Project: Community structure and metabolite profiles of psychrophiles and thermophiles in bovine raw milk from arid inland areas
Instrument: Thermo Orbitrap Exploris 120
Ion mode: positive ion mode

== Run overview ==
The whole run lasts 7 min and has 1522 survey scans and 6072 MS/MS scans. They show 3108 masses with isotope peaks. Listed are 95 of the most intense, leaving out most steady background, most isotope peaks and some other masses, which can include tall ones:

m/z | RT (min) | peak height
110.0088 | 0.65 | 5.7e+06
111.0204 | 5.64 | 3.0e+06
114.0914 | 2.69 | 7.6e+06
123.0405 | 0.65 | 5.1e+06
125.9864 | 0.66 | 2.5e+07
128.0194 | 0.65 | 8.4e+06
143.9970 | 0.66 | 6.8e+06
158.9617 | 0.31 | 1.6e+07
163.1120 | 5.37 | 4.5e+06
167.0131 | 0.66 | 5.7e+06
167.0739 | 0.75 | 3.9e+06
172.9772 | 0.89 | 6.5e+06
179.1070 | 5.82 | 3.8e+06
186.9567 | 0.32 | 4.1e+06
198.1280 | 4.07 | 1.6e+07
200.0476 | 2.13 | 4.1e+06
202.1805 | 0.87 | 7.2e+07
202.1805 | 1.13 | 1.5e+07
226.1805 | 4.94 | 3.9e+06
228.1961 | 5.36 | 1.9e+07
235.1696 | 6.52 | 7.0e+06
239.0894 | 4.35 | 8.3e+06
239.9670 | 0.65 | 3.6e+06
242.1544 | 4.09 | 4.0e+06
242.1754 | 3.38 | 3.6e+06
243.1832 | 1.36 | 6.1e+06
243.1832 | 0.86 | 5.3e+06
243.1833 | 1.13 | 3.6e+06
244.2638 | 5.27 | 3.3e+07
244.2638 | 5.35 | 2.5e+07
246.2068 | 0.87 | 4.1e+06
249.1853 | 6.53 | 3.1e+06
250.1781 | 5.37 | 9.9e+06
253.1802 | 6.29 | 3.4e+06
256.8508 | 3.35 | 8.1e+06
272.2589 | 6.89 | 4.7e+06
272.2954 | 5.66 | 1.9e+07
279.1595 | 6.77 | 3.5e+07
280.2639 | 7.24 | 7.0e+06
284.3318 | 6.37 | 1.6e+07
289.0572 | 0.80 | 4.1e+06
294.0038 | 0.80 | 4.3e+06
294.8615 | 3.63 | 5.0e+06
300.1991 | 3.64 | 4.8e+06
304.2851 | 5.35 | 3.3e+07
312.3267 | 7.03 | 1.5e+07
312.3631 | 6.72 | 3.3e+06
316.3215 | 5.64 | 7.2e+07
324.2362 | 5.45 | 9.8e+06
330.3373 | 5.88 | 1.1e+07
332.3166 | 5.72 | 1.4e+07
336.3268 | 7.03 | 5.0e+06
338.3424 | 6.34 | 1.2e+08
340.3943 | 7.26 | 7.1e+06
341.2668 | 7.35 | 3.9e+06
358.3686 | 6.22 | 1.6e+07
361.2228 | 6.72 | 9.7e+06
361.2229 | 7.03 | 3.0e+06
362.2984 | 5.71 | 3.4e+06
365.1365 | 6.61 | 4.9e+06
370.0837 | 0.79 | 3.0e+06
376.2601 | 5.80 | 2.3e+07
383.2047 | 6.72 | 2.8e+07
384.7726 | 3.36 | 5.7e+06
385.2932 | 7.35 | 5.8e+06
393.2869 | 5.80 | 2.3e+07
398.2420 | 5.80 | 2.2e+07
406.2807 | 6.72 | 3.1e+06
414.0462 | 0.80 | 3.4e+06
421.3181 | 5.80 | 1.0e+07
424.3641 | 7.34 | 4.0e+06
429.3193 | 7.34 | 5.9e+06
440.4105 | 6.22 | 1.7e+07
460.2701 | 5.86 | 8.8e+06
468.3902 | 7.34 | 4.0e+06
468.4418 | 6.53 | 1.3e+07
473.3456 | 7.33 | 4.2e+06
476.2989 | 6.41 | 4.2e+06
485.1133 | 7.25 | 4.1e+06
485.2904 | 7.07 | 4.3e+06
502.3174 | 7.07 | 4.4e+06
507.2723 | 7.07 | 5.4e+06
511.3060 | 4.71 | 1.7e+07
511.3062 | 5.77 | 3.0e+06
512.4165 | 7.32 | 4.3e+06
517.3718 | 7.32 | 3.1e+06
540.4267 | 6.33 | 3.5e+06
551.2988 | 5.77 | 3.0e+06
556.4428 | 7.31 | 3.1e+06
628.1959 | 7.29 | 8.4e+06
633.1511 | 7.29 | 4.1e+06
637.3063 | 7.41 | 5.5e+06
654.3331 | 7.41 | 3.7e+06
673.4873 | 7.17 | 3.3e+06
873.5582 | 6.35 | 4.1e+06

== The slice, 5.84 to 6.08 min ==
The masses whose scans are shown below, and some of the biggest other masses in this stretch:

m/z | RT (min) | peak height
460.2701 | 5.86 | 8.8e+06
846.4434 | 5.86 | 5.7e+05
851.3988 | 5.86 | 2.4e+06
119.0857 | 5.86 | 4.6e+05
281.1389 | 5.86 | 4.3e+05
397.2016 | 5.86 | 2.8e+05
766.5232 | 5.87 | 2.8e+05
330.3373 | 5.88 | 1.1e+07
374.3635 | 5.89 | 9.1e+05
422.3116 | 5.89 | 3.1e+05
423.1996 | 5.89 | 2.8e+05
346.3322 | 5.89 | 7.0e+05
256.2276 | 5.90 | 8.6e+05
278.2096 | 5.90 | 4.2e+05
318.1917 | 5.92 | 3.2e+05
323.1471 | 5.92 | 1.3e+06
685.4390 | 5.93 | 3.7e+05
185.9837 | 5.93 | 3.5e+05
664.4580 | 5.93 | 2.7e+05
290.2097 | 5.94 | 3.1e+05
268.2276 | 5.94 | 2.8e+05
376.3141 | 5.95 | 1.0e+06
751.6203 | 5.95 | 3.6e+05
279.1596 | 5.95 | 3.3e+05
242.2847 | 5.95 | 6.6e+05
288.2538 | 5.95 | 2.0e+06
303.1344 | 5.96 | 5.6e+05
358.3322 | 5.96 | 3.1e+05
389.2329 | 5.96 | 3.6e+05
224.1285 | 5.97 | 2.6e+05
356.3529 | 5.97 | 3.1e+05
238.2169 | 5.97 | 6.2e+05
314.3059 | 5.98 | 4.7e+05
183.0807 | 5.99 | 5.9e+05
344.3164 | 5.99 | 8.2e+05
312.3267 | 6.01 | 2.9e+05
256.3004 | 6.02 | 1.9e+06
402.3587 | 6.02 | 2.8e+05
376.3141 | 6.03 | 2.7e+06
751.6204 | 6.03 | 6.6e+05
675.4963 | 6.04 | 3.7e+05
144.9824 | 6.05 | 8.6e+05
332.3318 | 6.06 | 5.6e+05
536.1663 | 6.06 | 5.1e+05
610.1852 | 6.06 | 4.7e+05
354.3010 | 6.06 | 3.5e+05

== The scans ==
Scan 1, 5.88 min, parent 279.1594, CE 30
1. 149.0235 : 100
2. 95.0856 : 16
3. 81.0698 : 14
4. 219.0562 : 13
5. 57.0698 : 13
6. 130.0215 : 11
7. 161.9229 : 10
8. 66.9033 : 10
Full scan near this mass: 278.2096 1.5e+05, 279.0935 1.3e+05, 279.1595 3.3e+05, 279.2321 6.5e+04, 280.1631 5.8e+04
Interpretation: [M+H]+ of C16H22O4; a weak lead is Dibutyl phthalate, CCCCOC(=O)c1ccccc1C(=O)OCCCC or something close to it. (p = 0.64). Class: Benzene and substituted derivatives.
Annotated peaks:
- 57.0698 C4H9+
- 81.0698 C6H9+ (C10H14O4 lost)
- 95.0856 C7H11+ (C9H12O4 lost)
- 149.0235 C8H5O3+ (C8H18O lost)

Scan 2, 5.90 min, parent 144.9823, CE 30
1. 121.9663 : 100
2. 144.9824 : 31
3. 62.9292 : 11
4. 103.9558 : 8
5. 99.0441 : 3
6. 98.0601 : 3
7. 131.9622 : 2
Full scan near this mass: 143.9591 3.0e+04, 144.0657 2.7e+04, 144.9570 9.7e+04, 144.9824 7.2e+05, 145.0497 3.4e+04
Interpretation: Likely inorganic or metal-containing ion. (p = 0.80)

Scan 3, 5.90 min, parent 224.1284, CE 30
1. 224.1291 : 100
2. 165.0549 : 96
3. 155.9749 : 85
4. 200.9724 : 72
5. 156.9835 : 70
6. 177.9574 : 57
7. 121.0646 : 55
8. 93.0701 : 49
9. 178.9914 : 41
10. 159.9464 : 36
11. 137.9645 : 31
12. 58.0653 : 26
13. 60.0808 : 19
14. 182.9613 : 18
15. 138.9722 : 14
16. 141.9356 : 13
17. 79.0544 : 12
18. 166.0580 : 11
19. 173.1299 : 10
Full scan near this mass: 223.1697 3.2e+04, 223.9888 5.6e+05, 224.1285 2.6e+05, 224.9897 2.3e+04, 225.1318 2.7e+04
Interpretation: The ion is C12H18NO3+. Some main peaks are unassigned, so the spectrum may be mixed. The spectrum may be mixed.

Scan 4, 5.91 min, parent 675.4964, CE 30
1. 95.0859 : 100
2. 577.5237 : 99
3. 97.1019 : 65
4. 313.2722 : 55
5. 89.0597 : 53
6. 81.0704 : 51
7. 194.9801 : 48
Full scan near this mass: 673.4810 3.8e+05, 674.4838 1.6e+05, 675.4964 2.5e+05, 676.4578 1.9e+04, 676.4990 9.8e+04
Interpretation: C37H72O8P+; most likely C37H71O8P as [M+H]+. No structure assigned. (p = 0.82). Class: Glycerophospholipids.
Annotated peaks:
- 81.0704 C6H9+
- 95.0859 C7H11+
- 97.1019 C7H13+

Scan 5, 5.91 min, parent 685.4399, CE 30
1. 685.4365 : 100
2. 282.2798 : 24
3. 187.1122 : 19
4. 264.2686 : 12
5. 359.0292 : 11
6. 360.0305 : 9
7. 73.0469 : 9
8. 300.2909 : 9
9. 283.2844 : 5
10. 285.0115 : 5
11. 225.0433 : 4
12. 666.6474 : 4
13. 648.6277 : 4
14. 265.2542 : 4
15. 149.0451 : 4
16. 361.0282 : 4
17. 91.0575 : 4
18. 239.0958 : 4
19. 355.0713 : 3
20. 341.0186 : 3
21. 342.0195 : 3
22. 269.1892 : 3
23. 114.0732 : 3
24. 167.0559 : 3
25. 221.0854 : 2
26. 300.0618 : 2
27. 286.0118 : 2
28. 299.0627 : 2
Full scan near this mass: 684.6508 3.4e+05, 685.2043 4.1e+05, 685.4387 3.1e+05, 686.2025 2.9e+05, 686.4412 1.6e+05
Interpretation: Likely siloxane background ion. (p = 0.95) The spectrum may be mixed.

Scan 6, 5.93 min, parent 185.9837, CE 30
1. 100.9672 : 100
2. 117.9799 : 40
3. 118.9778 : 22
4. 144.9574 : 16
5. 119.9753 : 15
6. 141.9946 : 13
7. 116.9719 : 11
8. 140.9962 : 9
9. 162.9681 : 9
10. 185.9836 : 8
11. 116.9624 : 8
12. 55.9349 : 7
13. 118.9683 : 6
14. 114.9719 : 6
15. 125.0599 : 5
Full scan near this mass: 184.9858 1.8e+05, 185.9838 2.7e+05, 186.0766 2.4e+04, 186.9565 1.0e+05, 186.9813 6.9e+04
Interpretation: Likely inorganic or metal-containing ion. (p = 0.80)

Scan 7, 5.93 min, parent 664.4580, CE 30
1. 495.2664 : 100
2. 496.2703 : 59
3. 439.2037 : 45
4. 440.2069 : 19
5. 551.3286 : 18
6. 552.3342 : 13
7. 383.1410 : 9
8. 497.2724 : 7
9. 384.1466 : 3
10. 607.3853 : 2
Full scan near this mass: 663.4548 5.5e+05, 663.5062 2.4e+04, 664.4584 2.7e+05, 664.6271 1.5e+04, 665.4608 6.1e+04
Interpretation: [M+H]+ of C42H63O4P, probably Tris(2,4-di-tert-butylphenyl)phosphate, CC(C)(C)c1ccc(OP(=O)(Oc2ccc(C(C)(C)C)cc2C(C)(C)C)Oc2ccc(C(C)(C)C)cc2C(C)(C)C)c(C(C)(C)C)c1. What was isolated is the M+1 isotope of that ion. (p = 0.78)

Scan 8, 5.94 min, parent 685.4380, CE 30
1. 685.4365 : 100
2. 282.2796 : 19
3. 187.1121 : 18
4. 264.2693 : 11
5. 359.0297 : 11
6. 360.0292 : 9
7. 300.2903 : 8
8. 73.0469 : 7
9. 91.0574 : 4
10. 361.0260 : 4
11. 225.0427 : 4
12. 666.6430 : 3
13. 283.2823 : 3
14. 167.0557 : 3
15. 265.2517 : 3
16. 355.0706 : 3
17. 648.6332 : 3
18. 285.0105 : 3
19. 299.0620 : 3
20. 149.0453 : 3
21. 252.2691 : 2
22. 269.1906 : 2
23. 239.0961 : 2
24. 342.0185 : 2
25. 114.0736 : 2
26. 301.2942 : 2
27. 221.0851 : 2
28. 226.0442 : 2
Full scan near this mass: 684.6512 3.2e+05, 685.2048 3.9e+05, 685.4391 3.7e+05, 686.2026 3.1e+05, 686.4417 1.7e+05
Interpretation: Likely siloxane background ion. (p = 0.95) The spectrum may be mixed.

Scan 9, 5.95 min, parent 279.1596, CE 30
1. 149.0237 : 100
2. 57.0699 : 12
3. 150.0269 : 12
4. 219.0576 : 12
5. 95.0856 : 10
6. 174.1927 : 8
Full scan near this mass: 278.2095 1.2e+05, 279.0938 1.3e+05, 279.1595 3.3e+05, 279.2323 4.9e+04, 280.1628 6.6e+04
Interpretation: [M+H]+ of C16H22O4; a weak lead is Dibutyl phthalate, CCCCOC(=O)c1ccccc1C(=O)OCCCC or something close to it. (p = 0.66). Class: Benzene and substituted derivatives.
Annotated peaks:
- 57.0699 C4H9+
- 95.0856 C7H11+ (C9H12O4 lost)
- 149.0237 C8H5O3+ (C8H18O lost)

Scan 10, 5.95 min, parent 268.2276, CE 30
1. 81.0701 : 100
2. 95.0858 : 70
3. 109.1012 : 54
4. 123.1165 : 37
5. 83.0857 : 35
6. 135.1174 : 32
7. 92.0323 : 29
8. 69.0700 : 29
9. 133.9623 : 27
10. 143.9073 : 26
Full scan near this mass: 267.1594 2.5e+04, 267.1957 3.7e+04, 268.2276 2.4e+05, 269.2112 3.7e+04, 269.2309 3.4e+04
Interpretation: The ion is C16H30NO2+. (p = 0.98).
Annotated peaks:
- 69.0700 C5H9+ (C11H21NO2 lost)
- 81.0701 C6H9+ (C10H21NO2 lost)
- 83.0857 C6H11+ (C10H19NO2 lost)
- 95.0858 C7H11+ (C9H19NO2 lost)
- 109.1012 C8H13+ (C8H17NO2 lost)
- 123.1165 C9H15+ (C7H15NO2 lost)
- 135.1174 C10H15+ (C6H15NO2 lost)

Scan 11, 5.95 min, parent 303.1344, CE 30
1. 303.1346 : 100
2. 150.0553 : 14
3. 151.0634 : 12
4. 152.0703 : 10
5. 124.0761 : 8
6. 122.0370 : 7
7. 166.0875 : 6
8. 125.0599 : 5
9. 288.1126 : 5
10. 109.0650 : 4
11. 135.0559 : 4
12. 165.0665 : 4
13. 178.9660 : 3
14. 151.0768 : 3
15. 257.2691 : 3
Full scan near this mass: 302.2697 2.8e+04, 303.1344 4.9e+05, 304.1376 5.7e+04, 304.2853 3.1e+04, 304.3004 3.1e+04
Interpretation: The ion is C16H19N2O4+. (p = 0.99).
Annotated peaks:
- 109.0650 C7H9O+ (C9H10N2O3 lost)
- 122.0370 C7H6O2+•
- 124.0761 C7H10NO+ (C9H9NO3 lost)
- 125.0599 C7H9O2+ (C9H10N2O2 lost)
- 135.0559 C7H7N2O+ (C9H12O3 lost)
- 150.0553 C8H8NO2+ (C8H11NO2 lost)
- 151.0634 C8H9NO2+•
- 152.0703 C8H10NO2+ (C8H9NO2 lost)
- 165.0665 C8H9N2O2+ (C8H10O2 lost)
- 166.0875 C9H12NO2+ (C7H7NO2 lost)
- 303.1346 precursor

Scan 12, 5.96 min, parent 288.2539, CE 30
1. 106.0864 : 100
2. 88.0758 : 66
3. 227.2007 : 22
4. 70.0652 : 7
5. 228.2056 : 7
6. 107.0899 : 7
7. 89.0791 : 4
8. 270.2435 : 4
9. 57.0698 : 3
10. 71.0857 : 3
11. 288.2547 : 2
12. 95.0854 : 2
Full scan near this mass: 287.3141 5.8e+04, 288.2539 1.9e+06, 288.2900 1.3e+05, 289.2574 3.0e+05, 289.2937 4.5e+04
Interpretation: Putatively Lauryl diethanolamide (C16H33NO3, [M+H]+): C(CO)N(CCO)C(=O)CCCCCCCCCCC The spectrum does not place double bonds or branches.
Annotated peaks:
- 57.0698 C4H9+
- 70.0652 C4H8N+
- 71.0857 C5H11+
- 88.0758 C4H10NO+
- 95.0854 C7H11+
- 106.0864 C4H12NO2+ (C12H22O lost)
- 227.2007 C14H27O2+ (C2H7NO lost)
- 270.2435 C16H32NO2+ (H2O lost)
- 288.2547 precursor

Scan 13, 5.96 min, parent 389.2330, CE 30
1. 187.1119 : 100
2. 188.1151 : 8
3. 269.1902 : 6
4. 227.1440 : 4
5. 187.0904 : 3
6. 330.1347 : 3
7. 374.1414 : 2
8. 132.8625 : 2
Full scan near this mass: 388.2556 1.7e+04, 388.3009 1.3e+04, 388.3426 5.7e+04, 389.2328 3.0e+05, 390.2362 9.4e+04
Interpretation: C23H33O5+; most likely C23H32O5 as [M+H]+. No structure assigned. (p = 0.97). Class: Prenol lipids.
Chance of each structure for C23H32O5 [M+H]+:
- CC(C)c1ccc2c(c1)C(=O)CC1C(C)(C(=O)OCC(O)CO)CCCC21C (in silico): 0.06
- CC(C)c1ccc2c(c1)C(=O)CC1C(C)(C(=O)OC(CO)CO)CCCC21C (in silico): 0.04
- other: 0.90
Annotated peaks:
- 187.1119 C13H15O+
- 269.1902 C19H25O+ (C4H8O4 lost)

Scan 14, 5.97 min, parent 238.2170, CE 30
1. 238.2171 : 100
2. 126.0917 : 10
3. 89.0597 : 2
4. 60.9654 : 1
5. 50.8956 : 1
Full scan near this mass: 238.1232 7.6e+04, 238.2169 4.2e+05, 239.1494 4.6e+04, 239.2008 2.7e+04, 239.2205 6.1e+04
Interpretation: The ion is C15H28NO+. (p = 0.98).
Annotated peaks:
- 126.0917 C7H12NO+ (C8H16 lost)
- 238.2171 precursor

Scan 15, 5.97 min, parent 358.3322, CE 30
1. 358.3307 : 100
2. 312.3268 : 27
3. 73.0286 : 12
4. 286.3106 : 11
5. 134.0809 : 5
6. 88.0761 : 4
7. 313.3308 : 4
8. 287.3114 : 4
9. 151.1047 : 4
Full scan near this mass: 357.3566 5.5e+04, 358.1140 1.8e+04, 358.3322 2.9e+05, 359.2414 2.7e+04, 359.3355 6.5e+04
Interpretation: The ion is C21H44NO3+. (p = 0.95).
Annotated peaks:
- 73.0286 C3H5O2+
- 88.0761 C4H10NO+
- 134.0809 C5H12NO3+
- 286.3106 C18H40NO+ (C3H4O2 lost)
- 312.3268 C20H42NO+ (CH2O2 lost)
- 358.3307 precursor

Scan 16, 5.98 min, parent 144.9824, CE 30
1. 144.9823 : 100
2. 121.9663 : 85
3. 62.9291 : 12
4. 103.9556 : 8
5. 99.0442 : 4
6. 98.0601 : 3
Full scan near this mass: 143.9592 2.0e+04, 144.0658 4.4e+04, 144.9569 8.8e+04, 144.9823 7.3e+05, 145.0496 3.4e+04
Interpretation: Likely inorganic or metal-containing ion. (p = 0.80)

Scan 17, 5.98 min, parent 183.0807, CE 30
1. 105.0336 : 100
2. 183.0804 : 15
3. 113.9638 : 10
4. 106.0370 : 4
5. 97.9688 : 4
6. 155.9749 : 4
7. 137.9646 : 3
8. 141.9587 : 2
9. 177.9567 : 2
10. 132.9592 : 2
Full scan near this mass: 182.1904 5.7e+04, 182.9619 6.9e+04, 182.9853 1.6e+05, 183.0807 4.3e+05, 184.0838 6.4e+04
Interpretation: [M+H]+ of C13H10O, probably Benzophenone, O=C(c1ccccc1)c1ccccc1. (p = 0.88). Class: Benzene and substituted derivatives. A better scan would help confirm this.
Chance of each structure for C13H10O [M+H]+:
- Benzophenone, O=C(c1ccccc1)c1ccccc1: 0.88
- other: 0.12
Annotated peaks:
- 105.0336 C7H5O+ benzoyl
- 183.0804 precursor

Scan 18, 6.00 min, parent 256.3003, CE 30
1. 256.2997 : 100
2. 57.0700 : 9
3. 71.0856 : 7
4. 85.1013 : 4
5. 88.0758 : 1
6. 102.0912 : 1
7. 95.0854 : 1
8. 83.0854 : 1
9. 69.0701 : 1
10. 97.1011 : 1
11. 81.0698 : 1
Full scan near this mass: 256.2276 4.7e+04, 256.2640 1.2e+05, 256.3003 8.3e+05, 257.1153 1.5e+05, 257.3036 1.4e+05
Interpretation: The ion is C17H38N+. (p = 1.00). Class: Organonitrogen compounds.
Annotated peaks:
- 57.0700 C4H9+ (C13H29N lost)
- 69.0701 C5H9+
- 71.0856 C5H11+ (C12H27N lost)
- 83.0854 C6H11+
- 85.1013 C6H13+ (C11H25N lost)
- 97.1011 C7H13+
- 256.2997 precursor

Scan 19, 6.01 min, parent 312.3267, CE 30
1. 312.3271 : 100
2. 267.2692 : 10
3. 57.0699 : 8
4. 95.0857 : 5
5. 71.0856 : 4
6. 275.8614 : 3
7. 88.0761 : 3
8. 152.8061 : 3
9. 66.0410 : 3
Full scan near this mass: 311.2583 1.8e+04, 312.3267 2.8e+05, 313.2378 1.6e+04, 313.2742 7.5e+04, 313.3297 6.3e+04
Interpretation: The ion is C20H42NO+. (p = 0.94).
Annotated peaks:
- 57.0699 C4H9+
- 71.0856 C5H11+
- 88.0761 C4H10NO+
- 95.0857 C7H11+
- 267.2692 C18H35O+ (C2H7N lost)
- 312.3271 precursor

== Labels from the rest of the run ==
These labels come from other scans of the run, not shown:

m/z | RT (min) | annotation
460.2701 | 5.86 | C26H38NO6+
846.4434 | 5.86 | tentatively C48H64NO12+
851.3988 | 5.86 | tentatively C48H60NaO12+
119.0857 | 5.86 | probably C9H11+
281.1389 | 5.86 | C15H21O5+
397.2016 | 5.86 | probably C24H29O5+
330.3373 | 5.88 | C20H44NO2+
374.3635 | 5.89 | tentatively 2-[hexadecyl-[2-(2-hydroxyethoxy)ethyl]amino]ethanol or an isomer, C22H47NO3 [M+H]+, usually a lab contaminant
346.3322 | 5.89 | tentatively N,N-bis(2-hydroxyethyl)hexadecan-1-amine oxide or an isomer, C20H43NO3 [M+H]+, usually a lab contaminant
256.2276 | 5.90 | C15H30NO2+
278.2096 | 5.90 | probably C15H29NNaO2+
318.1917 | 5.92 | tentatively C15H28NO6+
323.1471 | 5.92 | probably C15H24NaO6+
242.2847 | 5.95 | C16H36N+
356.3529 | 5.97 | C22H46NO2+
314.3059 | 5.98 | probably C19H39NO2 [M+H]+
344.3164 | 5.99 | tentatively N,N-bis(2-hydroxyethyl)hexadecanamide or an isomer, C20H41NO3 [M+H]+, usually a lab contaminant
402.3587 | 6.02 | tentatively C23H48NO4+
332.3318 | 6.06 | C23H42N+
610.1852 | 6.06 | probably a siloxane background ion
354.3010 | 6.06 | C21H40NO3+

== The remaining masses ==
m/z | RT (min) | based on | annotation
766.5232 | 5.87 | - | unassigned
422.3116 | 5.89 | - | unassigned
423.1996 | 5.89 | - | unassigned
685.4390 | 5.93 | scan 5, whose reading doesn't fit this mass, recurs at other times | unassigned (perhaps background, or a peak's tail)
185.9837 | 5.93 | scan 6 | probably an inorganic or metal-containing ion
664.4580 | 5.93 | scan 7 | perhaps an isotope peak of C42H64O4P+
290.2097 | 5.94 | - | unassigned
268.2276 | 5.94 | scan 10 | C16H30NO2+
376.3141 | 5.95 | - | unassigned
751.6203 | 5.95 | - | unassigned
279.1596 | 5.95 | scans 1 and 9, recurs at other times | tentatively Dibutyl phthalate or an isomer, C16H22O4 [M+H]+, usually a lab contaminant (perhaps background, or a peak's tail)
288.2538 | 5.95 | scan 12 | putatively Lauryl diethanolamide or an isomer, C16H33NO3 [M+H]+, usually a lab contaminant
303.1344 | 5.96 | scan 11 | C16H19N2O4+
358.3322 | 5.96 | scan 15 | C21H44NO3+
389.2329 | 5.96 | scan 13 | probably C23H32O5 [M+H]+
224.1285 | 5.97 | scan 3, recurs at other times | probably C12H18NO3+ (the spectrum may be mixed) (perhaps background, or a peak's tail)
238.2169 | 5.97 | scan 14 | C15H28NO+
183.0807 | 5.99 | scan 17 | likely Benzophenone, C13H10O [M+H]+, usually a lab contaminant
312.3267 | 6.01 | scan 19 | C20H42NO+
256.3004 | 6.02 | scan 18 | C17H38N+
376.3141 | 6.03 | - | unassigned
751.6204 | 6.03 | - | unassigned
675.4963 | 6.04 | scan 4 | probably C37H71O8P [M+H]+
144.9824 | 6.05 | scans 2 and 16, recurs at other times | probably an inorganic or metal-containing ion (perhaps background, or a peak's tail)
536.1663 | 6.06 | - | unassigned